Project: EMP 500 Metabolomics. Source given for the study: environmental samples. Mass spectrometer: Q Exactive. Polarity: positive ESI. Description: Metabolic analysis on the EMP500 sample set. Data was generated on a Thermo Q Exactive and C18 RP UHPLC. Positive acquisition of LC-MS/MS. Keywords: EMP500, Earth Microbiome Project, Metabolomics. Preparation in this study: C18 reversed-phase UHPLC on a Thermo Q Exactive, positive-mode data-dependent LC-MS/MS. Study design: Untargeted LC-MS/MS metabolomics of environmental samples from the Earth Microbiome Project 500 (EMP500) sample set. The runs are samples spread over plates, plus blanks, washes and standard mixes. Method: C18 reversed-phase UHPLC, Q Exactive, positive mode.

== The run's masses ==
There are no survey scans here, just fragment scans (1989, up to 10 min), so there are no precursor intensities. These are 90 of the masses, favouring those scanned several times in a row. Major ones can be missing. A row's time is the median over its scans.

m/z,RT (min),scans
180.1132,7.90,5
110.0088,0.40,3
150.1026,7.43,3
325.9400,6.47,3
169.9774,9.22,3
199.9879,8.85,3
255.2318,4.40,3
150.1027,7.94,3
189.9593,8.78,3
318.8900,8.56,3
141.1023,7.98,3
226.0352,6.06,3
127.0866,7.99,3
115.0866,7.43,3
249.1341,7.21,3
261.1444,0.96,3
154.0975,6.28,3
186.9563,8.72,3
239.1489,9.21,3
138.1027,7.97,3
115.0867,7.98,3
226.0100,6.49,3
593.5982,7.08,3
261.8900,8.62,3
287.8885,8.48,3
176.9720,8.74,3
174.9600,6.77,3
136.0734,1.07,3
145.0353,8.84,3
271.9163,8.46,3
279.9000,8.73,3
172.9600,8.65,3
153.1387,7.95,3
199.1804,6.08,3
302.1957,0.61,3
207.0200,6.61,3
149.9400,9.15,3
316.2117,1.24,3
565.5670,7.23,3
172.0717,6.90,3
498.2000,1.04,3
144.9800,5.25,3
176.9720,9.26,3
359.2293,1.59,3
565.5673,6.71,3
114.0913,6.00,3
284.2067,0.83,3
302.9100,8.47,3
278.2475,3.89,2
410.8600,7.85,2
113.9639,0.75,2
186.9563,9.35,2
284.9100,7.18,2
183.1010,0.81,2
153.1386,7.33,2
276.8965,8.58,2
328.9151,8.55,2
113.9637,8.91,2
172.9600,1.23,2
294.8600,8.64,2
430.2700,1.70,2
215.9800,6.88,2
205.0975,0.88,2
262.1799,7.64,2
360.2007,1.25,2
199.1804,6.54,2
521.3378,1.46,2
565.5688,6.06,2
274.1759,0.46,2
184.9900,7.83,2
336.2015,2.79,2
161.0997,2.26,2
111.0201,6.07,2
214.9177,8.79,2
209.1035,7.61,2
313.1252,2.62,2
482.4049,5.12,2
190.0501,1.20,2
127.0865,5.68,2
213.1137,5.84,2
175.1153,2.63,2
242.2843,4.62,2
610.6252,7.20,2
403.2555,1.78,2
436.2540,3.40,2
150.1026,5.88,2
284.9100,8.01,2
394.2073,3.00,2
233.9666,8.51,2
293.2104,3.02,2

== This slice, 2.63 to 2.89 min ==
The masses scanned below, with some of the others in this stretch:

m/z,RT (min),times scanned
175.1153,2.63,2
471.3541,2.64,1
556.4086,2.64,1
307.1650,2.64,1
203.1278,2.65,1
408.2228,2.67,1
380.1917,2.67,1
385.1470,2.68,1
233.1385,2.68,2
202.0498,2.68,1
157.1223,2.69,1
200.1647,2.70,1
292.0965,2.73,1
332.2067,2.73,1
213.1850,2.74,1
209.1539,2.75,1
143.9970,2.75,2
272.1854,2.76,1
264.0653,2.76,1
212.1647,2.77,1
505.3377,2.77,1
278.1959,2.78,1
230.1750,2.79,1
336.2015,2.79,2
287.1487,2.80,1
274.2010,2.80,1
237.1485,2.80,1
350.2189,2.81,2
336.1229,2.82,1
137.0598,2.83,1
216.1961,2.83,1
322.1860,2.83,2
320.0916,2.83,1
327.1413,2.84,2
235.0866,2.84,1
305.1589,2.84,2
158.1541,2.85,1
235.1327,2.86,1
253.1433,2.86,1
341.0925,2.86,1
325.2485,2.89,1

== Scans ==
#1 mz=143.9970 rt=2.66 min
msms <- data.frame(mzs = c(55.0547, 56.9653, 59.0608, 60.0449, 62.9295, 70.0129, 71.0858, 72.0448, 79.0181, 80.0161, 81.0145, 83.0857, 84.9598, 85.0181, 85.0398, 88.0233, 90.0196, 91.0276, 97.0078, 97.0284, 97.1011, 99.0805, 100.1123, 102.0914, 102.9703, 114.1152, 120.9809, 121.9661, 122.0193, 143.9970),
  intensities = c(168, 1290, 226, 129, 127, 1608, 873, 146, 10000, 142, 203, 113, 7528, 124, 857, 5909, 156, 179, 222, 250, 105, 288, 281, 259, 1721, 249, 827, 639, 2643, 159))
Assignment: Fragments with one fitting formula: 79.0181 C5H3O+. Formula: undetermined. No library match.

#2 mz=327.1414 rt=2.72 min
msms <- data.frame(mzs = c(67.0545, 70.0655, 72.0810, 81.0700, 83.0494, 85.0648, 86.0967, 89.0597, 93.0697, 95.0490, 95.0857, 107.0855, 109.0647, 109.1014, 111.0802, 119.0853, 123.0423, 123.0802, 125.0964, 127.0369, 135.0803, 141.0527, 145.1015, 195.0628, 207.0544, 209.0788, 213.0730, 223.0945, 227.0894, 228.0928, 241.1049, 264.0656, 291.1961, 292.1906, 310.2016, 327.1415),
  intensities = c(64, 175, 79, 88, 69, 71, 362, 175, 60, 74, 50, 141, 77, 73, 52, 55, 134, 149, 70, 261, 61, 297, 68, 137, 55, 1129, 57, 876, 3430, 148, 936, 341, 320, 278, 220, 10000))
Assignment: Fragments with one fitting formula: 89.0597 C4H9O2+, 86.0967 C5H12N+, 70.0655 C4H8N+. Formula: undetermined. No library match.

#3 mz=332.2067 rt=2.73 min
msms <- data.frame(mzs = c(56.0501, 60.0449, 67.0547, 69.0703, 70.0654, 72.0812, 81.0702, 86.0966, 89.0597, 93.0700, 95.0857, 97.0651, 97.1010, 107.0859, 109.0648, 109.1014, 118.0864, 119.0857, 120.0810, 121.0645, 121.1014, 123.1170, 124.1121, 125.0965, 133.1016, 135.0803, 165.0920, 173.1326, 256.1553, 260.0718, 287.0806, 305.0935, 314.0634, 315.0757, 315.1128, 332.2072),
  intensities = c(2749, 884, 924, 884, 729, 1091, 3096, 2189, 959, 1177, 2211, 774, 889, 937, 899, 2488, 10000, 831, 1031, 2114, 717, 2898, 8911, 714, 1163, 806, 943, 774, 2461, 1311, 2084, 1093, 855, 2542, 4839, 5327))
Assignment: C16H30NO6+; most likely C16H29NO6 as [M+H]+. No structure assigned. A better scan would help confirm this.
Fragment ions: 332.2072 C16H30NO6+ (precursor); 256.1553 C13H22NO4+; 173.1326 C13H17+; 165.0920 C10H13O2+; 135.0803 C9H11O+; 133.1016 C10H13+; 125.0965 C8H13O+; 124.1121 C8H14N+; 123.1170 C9H15+; 121.1014 C9H13+; 121.0645 C8H9O+; 120.0810 C8H10N+; 119.0857 C9H11+; 118.0864 C5H12NO2+; 109.1014 C8H13+; 109.0648 C7H9O+; 107.0859 C8H11+; 97.1010 C7H13+; 97.0651 C6H9O+; 95.0857 C7H11+; 93.0700 C7H9+; 89.0597 C4H9O2+; 86.0966 C5H12N+; 81.0702 C6H9+; 72.0812 C4H10N+; 70.0654 C4H8N+; 69.0703 C5H9+; 67.0547 C5H7+; 60.0449 C2H6NO+; 56.0501 C3H6N+

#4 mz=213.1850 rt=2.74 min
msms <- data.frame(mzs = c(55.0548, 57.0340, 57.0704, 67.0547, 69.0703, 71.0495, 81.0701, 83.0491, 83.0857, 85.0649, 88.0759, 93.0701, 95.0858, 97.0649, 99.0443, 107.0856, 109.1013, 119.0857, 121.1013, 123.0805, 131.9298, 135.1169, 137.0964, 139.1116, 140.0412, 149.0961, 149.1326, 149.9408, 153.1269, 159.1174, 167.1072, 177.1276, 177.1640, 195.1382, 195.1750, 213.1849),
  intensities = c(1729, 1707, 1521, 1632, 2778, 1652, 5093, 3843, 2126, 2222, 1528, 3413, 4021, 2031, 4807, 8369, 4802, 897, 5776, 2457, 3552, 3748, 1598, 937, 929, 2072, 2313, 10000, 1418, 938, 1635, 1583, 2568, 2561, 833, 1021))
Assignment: C13H25O2+; most likely C13H24O2 as [M+H]+. No structure assigned.
Candidates for C13H24O2 [M+H]+, with the chance of each: 22% delta-Tridecalactone, CCCCCCCCC1CCCC(=O)O1; 78% not listed
Fragment ions: 213.1849 C13H25O2+ (precursor); 195.1750 C13H23O+; 177.1640 C13H21+; 153.1269 C10H17O+; 149.1326 C11H17+; 139.1116 C9H15O+; 135.1169 C10H15+; 109.1013 C8H13+; 107.0856 C8H11+; 99.0443 C5H7O2+; 97.0649 C6H9O+; 95.0858 C7H11+; 93.0701 C7H9+; 85.0649 C5H9O+; 83.0857 C6H11+; 83.0491 C5H7O+; 81.0701 C6H9+; 71.0495 C4H7O+; 69.0703 C5H9+; 67.0547 C5H7+; 57.0704 C4H9+; 57.0340 C3H5O+; 55.0548 C4H7+

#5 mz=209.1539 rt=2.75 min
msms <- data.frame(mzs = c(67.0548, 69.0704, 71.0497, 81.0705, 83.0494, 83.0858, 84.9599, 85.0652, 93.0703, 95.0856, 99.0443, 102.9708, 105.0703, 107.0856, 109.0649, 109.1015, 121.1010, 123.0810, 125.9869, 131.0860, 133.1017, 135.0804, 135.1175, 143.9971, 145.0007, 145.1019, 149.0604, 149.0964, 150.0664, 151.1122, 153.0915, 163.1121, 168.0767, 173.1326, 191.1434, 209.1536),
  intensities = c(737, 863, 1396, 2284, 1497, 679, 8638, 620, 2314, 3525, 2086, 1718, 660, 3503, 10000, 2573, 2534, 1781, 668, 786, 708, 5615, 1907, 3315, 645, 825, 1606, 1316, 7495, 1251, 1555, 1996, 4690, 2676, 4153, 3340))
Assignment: C13H21O2+; most likely C13H20O2 as [M+H]+. No structure assigned.
Fragment ions: 209.1536 C13H21O2+ (precursor); 191.1434 C13H19O+; 173.1326 C13H17+; 163.1121 C11H15O+; 153.0915 C9H13O2+; 151.1122 C10H15O+; 149.0964 C10H13O+; 145.1019 C11H13+; 135.1175 C10H15+; 135.0804 C9H11O+; 133.1017 C10H13+; 131.0860 C10H11+; 123.0810 C8H11O+; 121.1010 C9H13+; 109.1015 C8H13+; 109.0649 C7H9O+; 107.0856 C8H11+; 105.0703 C8H9+; 99.0443 C5H7O2+; 95.0856 C7H11+; 93.0703 C7H9+; 85.0652 C5H9O+; 83.0858 C6H11+; 83.0494 C5H7O+; 81.0705 C6H9+; 71.0497 C4H7O+; 69.0704 C5H9+; 67.0548 C5H7+

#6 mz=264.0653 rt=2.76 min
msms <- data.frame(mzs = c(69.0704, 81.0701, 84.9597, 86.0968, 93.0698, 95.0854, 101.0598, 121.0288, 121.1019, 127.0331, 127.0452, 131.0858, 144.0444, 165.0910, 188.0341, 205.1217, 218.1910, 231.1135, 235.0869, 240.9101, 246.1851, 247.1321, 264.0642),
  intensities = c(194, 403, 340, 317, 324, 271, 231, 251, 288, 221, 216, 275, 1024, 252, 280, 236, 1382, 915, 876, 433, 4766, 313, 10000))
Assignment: Fragments with one fitting formula: 86.0968 C5H12N+, 81.0701 C6H9+. Formula: undetermined. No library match.

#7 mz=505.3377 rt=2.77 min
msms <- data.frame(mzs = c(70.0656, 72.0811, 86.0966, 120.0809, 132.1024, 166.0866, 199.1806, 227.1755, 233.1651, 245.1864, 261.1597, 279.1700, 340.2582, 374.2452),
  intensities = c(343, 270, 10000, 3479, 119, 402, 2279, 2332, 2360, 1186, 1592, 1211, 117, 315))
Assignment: Tentatively CC(C)CC(N)C(=O)NC(CC(C)C)C(=O)NC(CC(C)C)C(=O)NC(Cc1ccccc1)C(=O)O or a related isomer (C27H44N4O5, [M+H]+). Likely class: Polypeptides.
Candidates for C27H44N4O5 [M+H]+, with the chance of each: 13% CC(C)CC(N)C(=O)NC(CC(C)C)C(=O)NC(CC(C)C)C(=O)NC(Cc1ccccc1)C(=O)O; 6% CCC(C)C(N)C(=O)NC(C(=O)NC(C(=O)NC(Cc1ccccc1)C(=O)O)C(C)CC)C(C)CC; 81% not listed
Fragment ions: 279.1700 C15H23N2O3+; 261.1597 C15H21N2O2+; 245.1864 C12H25N2O3+; 233.1651 C14H21N2O+; 227.1755 C12H23N2O2+; 199.1806 C11H23N2O+; 166.0866 C9H12NO2+; 120.0809 C8H10N+; 86.0966 C5H12N+

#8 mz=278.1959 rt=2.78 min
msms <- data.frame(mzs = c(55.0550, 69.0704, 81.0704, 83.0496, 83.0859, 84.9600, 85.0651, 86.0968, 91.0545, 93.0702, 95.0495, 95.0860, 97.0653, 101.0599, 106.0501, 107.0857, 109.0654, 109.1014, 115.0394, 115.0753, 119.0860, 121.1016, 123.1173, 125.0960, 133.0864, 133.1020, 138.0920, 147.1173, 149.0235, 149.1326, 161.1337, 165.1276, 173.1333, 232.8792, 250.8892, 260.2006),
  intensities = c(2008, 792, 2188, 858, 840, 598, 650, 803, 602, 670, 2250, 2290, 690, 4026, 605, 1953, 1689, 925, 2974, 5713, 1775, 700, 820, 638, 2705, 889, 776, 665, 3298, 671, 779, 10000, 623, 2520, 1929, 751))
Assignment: C13H28NO5+; most likely C13H24O5 as [M+NH4]+. No structure assigned. A better scan would help confirm this.
Candidates for C13H24O5 [M+NH4]+, with the chance of each: 12% 9-(4-hydroxybutoxy)-9-oxononanoic acid, O=C(O)CCCCCCCC(=O)OCCCCO; 88% not listed
Fragment ions: 165.1276 C11H17O+; 161.1337 C12H17+; 149.1326 C11H17+; 147.1173 C11H15+; 133.1020 C10H13+; 133.0864 C6H13O3+; 125.0960 C8H13O+; 123.1173 C9H15+; 121.1016 C9H13+; 119.0860 C9H11+; 115.0753 C6H11O2+; 115.0394 C5H7O3+; 109.1014 C8H13+; 109.0654 C7H9O+; 107.0857 C8H11+; 101.0599 C5H9O2+; 97.0653 C6H9O+; 95.0860 C7H11+; 95.0495 C6H7O+; 93.0702 C7H9+; 91.0545 C7H7+; 85.0651 C5H9O+; 83.0859 C6H11+; 83.0496 C5H7O+; 81.0704 C6H9+; 69.0704 C5H9+; 55.0550 C4H7+

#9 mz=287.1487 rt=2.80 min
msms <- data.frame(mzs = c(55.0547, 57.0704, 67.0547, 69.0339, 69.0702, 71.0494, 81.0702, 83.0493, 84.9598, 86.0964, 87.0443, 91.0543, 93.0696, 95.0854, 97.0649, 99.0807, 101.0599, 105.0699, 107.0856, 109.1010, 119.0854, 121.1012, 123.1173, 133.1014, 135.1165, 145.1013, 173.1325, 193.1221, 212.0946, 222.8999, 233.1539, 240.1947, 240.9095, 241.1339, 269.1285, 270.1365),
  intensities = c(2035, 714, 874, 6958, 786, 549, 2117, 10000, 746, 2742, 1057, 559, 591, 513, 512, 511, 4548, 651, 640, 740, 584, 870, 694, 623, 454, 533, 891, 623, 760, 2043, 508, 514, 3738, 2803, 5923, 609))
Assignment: Fragments with one fitting formula: 133.1014 C10H13+, 123.1173 C9H15+, 121.1012 C9H13+, 119.0854 C9H11+, 109.1010 C8H13+, 107.0856 C8H11+, 105.0699 C8H9+, 95.0854 C7H11+, 93.0696 C7H9+, 91.0543 C7H7+, 87.0443 C4H7O2+, 86.0964 C5H12N+, 81.0702 C6H9+, 69.0702 C5H9+, 69.0339 C4H5O+, 67.0547 C5H7+, 57.0704 C4H9+, 55.0547 C4H7+. Commonly read as 86.0964 (leucine or isoleucine immonium), though other structures fit. Formula: undetermined. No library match.

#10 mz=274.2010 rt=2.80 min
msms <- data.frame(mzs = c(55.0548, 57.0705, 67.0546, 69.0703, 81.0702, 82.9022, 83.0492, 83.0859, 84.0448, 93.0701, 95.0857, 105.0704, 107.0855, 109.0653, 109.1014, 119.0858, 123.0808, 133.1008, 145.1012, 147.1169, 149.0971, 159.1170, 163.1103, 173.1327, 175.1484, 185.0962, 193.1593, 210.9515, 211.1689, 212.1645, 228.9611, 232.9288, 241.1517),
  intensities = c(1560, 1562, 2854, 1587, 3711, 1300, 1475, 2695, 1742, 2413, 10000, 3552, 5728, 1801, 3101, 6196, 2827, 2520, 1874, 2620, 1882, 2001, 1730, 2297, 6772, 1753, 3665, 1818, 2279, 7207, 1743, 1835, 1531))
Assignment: Ion formula C14H28NO4+; adduct and structure open. A better scan would help confirm this.
Fragment ions: 212.1645 C12H22NO2+; 211.1689 C13H23O2+; 193.1593 C13H21O+; 175.1484 C13H19+; 173.1327 C13H17+; 159.1170 C12H15+; 149.0971 C10H13O+; 147.1169 C11H15+; 145.1012 C11H13+; 133.1008 C10H13+; 123.0808 C8H11O+; 119.0858 C9H11+; 109.1014 C8H13+; 109.0653 C7H9O+; 107.0855 C8H11+; 105.0704 C8H9+; 95.0857 C7H11+; 93.0701 C7H9+; 83.0859 C6H11+; 83.0492 C5H7O+; 81.0702 C6H9+; 69.0703 C5H9+; 67.0546 C5H7+; 57.0705 C4H9+; 55.0548 C4H7+

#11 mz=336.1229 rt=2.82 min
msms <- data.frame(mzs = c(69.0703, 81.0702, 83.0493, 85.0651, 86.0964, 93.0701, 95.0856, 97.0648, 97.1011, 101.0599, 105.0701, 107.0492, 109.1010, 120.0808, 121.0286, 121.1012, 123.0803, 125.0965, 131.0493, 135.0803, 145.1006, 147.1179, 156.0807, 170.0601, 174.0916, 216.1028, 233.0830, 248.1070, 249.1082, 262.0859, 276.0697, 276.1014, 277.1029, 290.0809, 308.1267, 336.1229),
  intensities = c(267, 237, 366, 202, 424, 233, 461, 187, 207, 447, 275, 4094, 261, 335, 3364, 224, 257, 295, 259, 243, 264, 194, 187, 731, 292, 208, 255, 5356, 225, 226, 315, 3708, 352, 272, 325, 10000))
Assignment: Best ion formula, uncertain: C20H18NO4+.
Fragment ions: 336.1229 C20H18NO4+ (precursor); 308.1267 C19H18NO3+; 290.0809 C18H12NO3+; 276.1014 C18H14NO2+; 262.0859 C17H12NO2+; 248.1070 C17H14NO+; 174.0916 C11H12NO+; 170.0601 C11H8NO+; 145.1006 C11H13+; 135.0803 C9H11O+; 131.0493 C9H7O+; 123.0803 C8H11O+; 121.0286 C7H5O2+; 120.0808 C8H10N+; 107.0492 C7H7O+; 105.0701 C8H9+; 101.0599 C5H9O2+; 95.0856 C7H11+; 93.0701 C7H9+; 83.0493 C5H7O+; 81.0702 C6H9+; 69.0703 C5H9+

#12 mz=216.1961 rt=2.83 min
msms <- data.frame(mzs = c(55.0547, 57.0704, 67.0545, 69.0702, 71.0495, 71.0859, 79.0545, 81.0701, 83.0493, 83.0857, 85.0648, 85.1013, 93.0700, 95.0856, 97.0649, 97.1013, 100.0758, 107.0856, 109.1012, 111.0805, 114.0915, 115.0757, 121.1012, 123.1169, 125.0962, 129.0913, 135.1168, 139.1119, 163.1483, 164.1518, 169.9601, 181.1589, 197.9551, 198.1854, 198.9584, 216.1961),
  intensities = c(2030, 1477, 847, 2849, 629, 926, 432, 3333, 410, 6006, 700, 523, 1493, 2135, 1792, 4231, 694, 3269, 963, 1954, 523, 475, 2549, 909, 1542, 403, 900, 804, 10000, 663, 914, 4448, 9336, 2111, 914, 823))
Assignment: C12H26NO2+; most likely C12H25NO2 as [M+H]+. No structure assigned.
Candidates for C12H25NO2 [M+H]+, with the chance of each: 16% 12-hydroxydodecanamide, NC(=O)CCCCCCCCCCCO; 4% 12-Aminododecanoic acid, NCCCCCCCCCCCC(=O)O; 80% not listed
Fragment ions: 216.1961 C12H26NO2+ (precursor); 198.1854 C12H24NO+; 181.1589 C12H21O+; 163.1483 C12H19+; 139.1119 C9H15O+; 135.1168 C10H15+; 129.0913 C7H13O2+; 123.1169 C9H15+; 121.1012 C9H13+; 115.0757 C6H11O2+; 114.0915 C6H12NO+; 111.0805 C7H11O+; 109.1012 C8H13+; 107.0856 C8H11+; 100.0758 C5H10NO+; 97.1013 C7H13+; 97.0649 C6H9O+; 95.0856 C7H11+; 93.0700 C7H9+; 85.1013 C6H13+; 85.0648 C5H9O+; 83.0857 C6H11+; 83.0493 C5H7O+; 81.0701 C6H9+; 79.0545 C6H7+; 71.0859 C5H11+; 71.0495 C4H7O+; 69.0702 C5H9+; 67.0545 C5H7+; 57.0704 C4H9+; 55.0547 C4H7+

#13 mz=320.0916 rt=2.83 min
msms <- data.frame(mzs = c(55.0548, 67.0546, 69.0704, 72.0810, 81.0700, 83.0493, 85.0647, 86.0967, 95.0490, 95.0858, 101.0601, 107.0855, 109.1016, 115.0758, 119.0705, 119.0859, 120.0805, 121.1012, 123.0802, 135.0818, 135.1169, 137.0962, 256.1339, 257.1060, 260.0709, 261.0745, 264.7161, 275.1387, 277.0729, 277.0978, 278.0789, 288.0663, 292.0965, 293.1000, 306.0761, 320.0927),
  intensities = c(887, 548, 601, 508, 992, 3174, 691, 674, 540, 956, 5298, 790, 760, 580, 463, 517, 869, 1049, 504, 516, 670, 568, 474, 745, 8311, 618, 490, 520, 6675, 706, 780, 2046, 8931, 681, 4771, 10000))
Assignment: Best ion formula, uncertain: C19H14NO4+. A better scan would help confirm this.
Candidates for C19H14NO4 [M]+, with the chance of each: 19% Coptisine, c1c2c(cc3c1OCO3)-c1cc3ccc4c(c3c[n+]1CC2)OCO4; 81% not listed
Fragment ions: 320.0927 C19H14NO4+ (precursor); 306.0761 C18H12NO4+; 292.0965 C18H14NO3+; 288.0663 C18H10NO3+; 277.0729 C17H11NO3+•; 260.0709 C17H10NO2+; 95.0490 C6H7O+; 83.0493 C5H7O+; 67.0546 C5H7+

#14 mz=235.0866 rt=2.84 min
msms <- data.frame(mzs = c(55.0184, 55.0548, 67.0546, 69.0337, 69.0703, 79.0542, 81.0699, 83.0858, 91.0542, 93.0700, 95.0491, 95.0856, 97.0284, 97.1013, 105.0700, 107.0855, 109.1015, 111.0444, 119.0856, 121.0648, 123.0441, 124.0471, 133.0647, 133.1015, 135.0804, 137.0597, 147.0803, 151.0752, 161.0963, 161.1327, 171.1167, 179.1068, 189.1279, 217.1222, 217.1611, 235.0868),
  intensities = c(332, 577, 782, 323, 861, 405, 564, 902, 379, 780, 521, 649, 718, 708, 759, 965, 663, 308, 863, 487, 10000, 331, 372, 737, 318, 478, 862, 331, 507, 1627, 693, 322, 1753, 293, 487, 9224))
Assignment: Fragments with one fitting formula: 171.1167 C13H15+, 133.1015 C10H13+, 119.0856 C9H11+, 109.1015 C8H13+, 107.0855 C8H11+, 105.0700 C8H9+, 97.1013 C7H13+, 95.0856 C7H11+, 93.0700 C7H9+, 83.0858 C6H11+, 81.0699 C6H9+, 69.0703 C5H9+, 67.0546 C5H7+, 55.0548 C4H7+. Formula: undetermined. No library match.

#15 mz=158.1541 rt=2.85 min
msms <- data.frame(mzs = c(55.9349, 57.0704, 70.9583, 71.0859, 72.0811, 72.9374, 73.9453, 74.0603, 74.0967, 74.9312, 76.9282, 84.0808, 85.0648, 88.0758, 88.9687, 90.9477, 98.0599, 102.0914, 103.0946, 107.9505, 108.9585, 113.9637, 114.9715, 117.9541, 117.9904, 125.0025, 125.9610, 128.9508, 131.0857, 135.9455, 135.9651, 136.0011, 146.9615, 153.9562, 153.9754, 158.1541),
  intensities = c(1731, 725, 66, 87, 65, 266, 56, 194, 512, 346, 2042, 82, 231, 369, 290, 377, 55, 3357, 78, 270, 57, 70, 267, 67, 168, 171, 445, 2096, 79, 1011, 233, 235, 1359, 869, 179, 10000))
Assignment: C9H20NO+; most likely C9H19NO as [M+H]+. No structure assigned.

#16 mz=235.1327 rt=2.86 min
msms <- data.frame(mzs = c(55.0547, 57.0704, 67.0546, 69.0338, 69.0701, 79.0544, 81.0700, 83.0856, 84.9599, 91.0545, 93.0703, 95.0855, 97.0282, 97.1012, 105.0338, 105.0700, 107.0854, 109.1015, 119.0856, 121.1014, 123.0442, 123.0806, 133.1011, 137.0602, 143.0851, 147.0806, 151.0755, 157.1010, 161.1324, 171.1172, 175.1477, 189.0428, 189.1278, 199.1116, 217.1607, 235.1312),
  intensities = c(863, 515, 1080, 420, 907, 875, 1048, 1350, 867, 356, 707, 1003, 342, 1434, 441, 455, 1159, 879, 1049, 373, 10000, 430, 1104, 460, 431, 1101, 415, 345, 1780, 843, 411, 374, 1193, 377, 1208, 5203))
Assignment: Losses from the precursor: CH2O2 to 189.1278, C2H2O3 to 161.1324. Candidate ion formulas, none certain: C14H19O3+ 0.88. Under C14H19O3+: assigned ions: 189.1278 C13H17O+, 171.1172 C13H15+, 161.1324 C12H17+, 151.0755 C9H11O2+, 147.0806 C10H11O+, 143.0851 C11H11+, 137.0602 C8H9O2+, 133.1011 C10H13+, 123.0806 C8H11O+, 123.0442 C7H7O2+, 119.0856 C9H11+, 109.1015 C8H13+, 107.0854 C8H11+, 105.0700 C8H9+, 105.0338 C7H5O+, 97.1012 C7H13+, 95.0855 C7H11+, 93.0703 C7H9+, 83.0856 C6H11+, 81.0700 C6H9+, 79.0544 C6H7+, 69.0701 C5H9+, 69.0338 C4H5O+, 67.0546 C5H7+, 57.0704 C4H9+, 55.0547 C4H7+. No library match.

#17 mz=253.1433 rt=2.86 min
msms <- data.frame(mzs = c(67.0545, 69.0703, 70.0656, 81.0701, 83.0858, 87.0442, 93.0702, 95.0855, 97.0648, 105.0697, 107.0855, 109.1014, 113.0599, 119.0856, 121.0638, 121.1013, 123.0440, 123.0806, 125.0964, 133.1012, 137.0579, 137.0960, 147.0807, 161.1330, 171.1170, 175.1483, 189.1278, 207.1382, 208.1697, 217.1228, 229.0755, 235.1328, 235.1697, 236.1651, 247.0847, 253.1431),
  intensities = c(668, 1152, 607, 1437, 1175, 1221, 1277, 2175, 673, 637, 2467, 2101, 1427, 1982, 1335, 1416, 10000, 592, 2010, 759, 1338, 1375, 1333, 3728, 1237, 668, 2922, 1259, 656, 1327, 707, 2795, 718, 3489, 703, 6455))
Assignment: C14H21O4+; most likely C14H20O4 as [M+H]+. No structure assigned.
Fragment ions: 253.1431 C14H21O4+ (precursor); 235.1328 C14H19O3+; 217.1228 C14H17O2+; 207.1382 C13H19O2+; 189.1278 C13H17O+; 175.1483 C13H19+; 171.1170 C13H15+; 161.1330 C12H17+; 147.0807 C10H11O+; 137.0960 C9H13O+; 133.1012 C10H13+; 125.0964 C8H13O+; 123.0806 C8H11O+; 123.0440 C7H7O2+; 121.1013 C9H13+; 119.0856 C9H11+; 113.0599 C6H9O2+; 109.1014 C8H13+; 107.0855 C8H11+; 105.0697 C8H9+; 97.0648 C6H9O+; 95.0855 C7H11+; 93.0702 C7H9+; 87.0442 C4H7O2+; 83.0858 C6H11+; 81.0701 C6H9+; 69.0703 C5H9+; 67.0545 C5H7+

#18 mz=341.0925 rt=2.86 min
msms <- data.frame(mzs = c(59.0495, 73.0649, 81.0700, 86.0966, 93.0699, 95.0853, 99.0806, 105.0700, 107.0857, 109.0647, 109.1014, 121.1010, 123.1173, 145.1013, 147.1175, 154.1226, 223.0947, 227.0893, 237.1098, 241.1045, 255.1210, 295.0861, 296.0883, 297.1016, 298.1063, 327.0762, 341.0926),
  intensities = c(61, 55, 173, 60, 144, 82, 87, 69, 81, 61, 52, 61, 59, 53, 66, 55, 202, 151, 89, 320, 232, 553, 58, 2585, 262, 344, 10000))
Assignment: Losses from the precursor: CO2 to 297.1016, CH2O2 to 295.0861. Fragments with one fitting formula: 93.0699 C7H9+, 81.0700 C6H9+. Formula: undetermined. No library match.

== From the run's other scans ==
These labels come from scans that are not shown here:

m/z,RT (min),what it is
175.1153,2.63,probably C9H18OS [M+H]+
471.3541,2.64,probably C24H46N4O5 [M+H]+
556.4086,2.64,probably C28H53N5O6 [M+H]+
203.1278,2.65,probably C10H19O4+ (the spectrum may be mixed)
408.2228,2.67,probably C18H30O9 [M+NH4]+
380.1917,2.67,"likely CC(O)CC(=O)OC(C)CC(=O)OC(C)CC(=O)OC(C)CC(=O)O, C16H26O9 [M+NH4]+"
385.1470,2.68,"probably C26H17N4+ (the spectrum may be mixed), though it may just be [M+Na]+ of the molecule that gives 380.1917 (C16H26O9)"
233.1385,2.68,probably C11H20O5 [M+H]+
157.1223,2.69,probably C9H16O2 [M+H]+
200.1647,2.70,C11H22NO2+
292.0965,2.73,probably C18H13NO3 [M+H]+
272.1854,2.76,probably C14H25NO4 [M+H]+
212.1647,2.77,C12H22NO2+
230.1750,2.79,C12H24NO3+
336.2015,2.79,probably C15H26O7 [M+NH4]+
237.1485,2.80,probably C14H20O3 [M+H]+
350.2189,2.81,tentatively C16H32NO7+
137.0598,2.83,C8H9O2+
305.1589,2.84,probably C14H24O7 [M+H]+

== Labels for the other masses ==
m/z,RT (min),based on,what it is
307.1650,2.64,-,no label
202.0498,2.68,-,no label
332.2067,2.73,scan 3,probably C16H29NO6 [M+H]+
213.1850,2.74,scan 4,probably C13H24O2 [M+H]+
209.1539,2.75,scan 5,probably C13H20O2 [M+H]+
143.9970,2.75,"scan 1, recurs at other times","no label (perhaps background, or a peak's tail)"
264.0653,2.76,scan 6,no label
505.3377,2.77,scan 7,"tentatively CC(C)CC(N)C(=O)NC(CC(C)C)C(=O)NC(CC(C)C)C(=O)NC(Cc1ccccc1)C(=O)O or an isomer, C27H44N4O5 [M+H]+"
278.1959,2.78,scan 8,probably C13H24O5 [M+NH4]+
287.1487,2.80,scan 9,no label
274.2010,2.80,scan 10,probably C14H28NO4+
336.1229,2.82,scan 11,tentatively C20H18NO4+
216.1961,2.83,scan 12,probably C12H25NO2 [M+H]+
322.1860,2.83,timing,probably [M+NH4]+ of the molecule that gives 305.1589 (C14H24O7)
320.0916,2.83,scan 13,tentatively C19H14NO4+
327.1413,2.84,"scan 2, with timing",probably [M+Na]+ of the molecule that gives 305.1589 (C14H24O7)
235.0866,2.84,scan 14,no label
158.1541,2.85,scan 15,probably C9H19NO [M+H]+
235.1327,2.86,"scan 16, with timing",probably [M+H-H2O]+ of the molecule that gives 253.1433 (C14H20O4)
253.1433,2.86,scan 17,probably C14H20O4 [M+H]+
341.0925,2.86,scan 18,no label
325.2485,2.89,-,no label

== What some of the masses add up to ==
- At 2.84 min, 3 masses probably come from one molecule, C14H24O7: 305.1589 [M+H]+, 327.1413 [M+Na]+ and 322.1860 [M+NH4]+.
- At 2.86 min, 2 masses probably come from one molecule, C14H20O4: 253.1433 [M+H]+ and 235.1327 [M+H-H2O]+.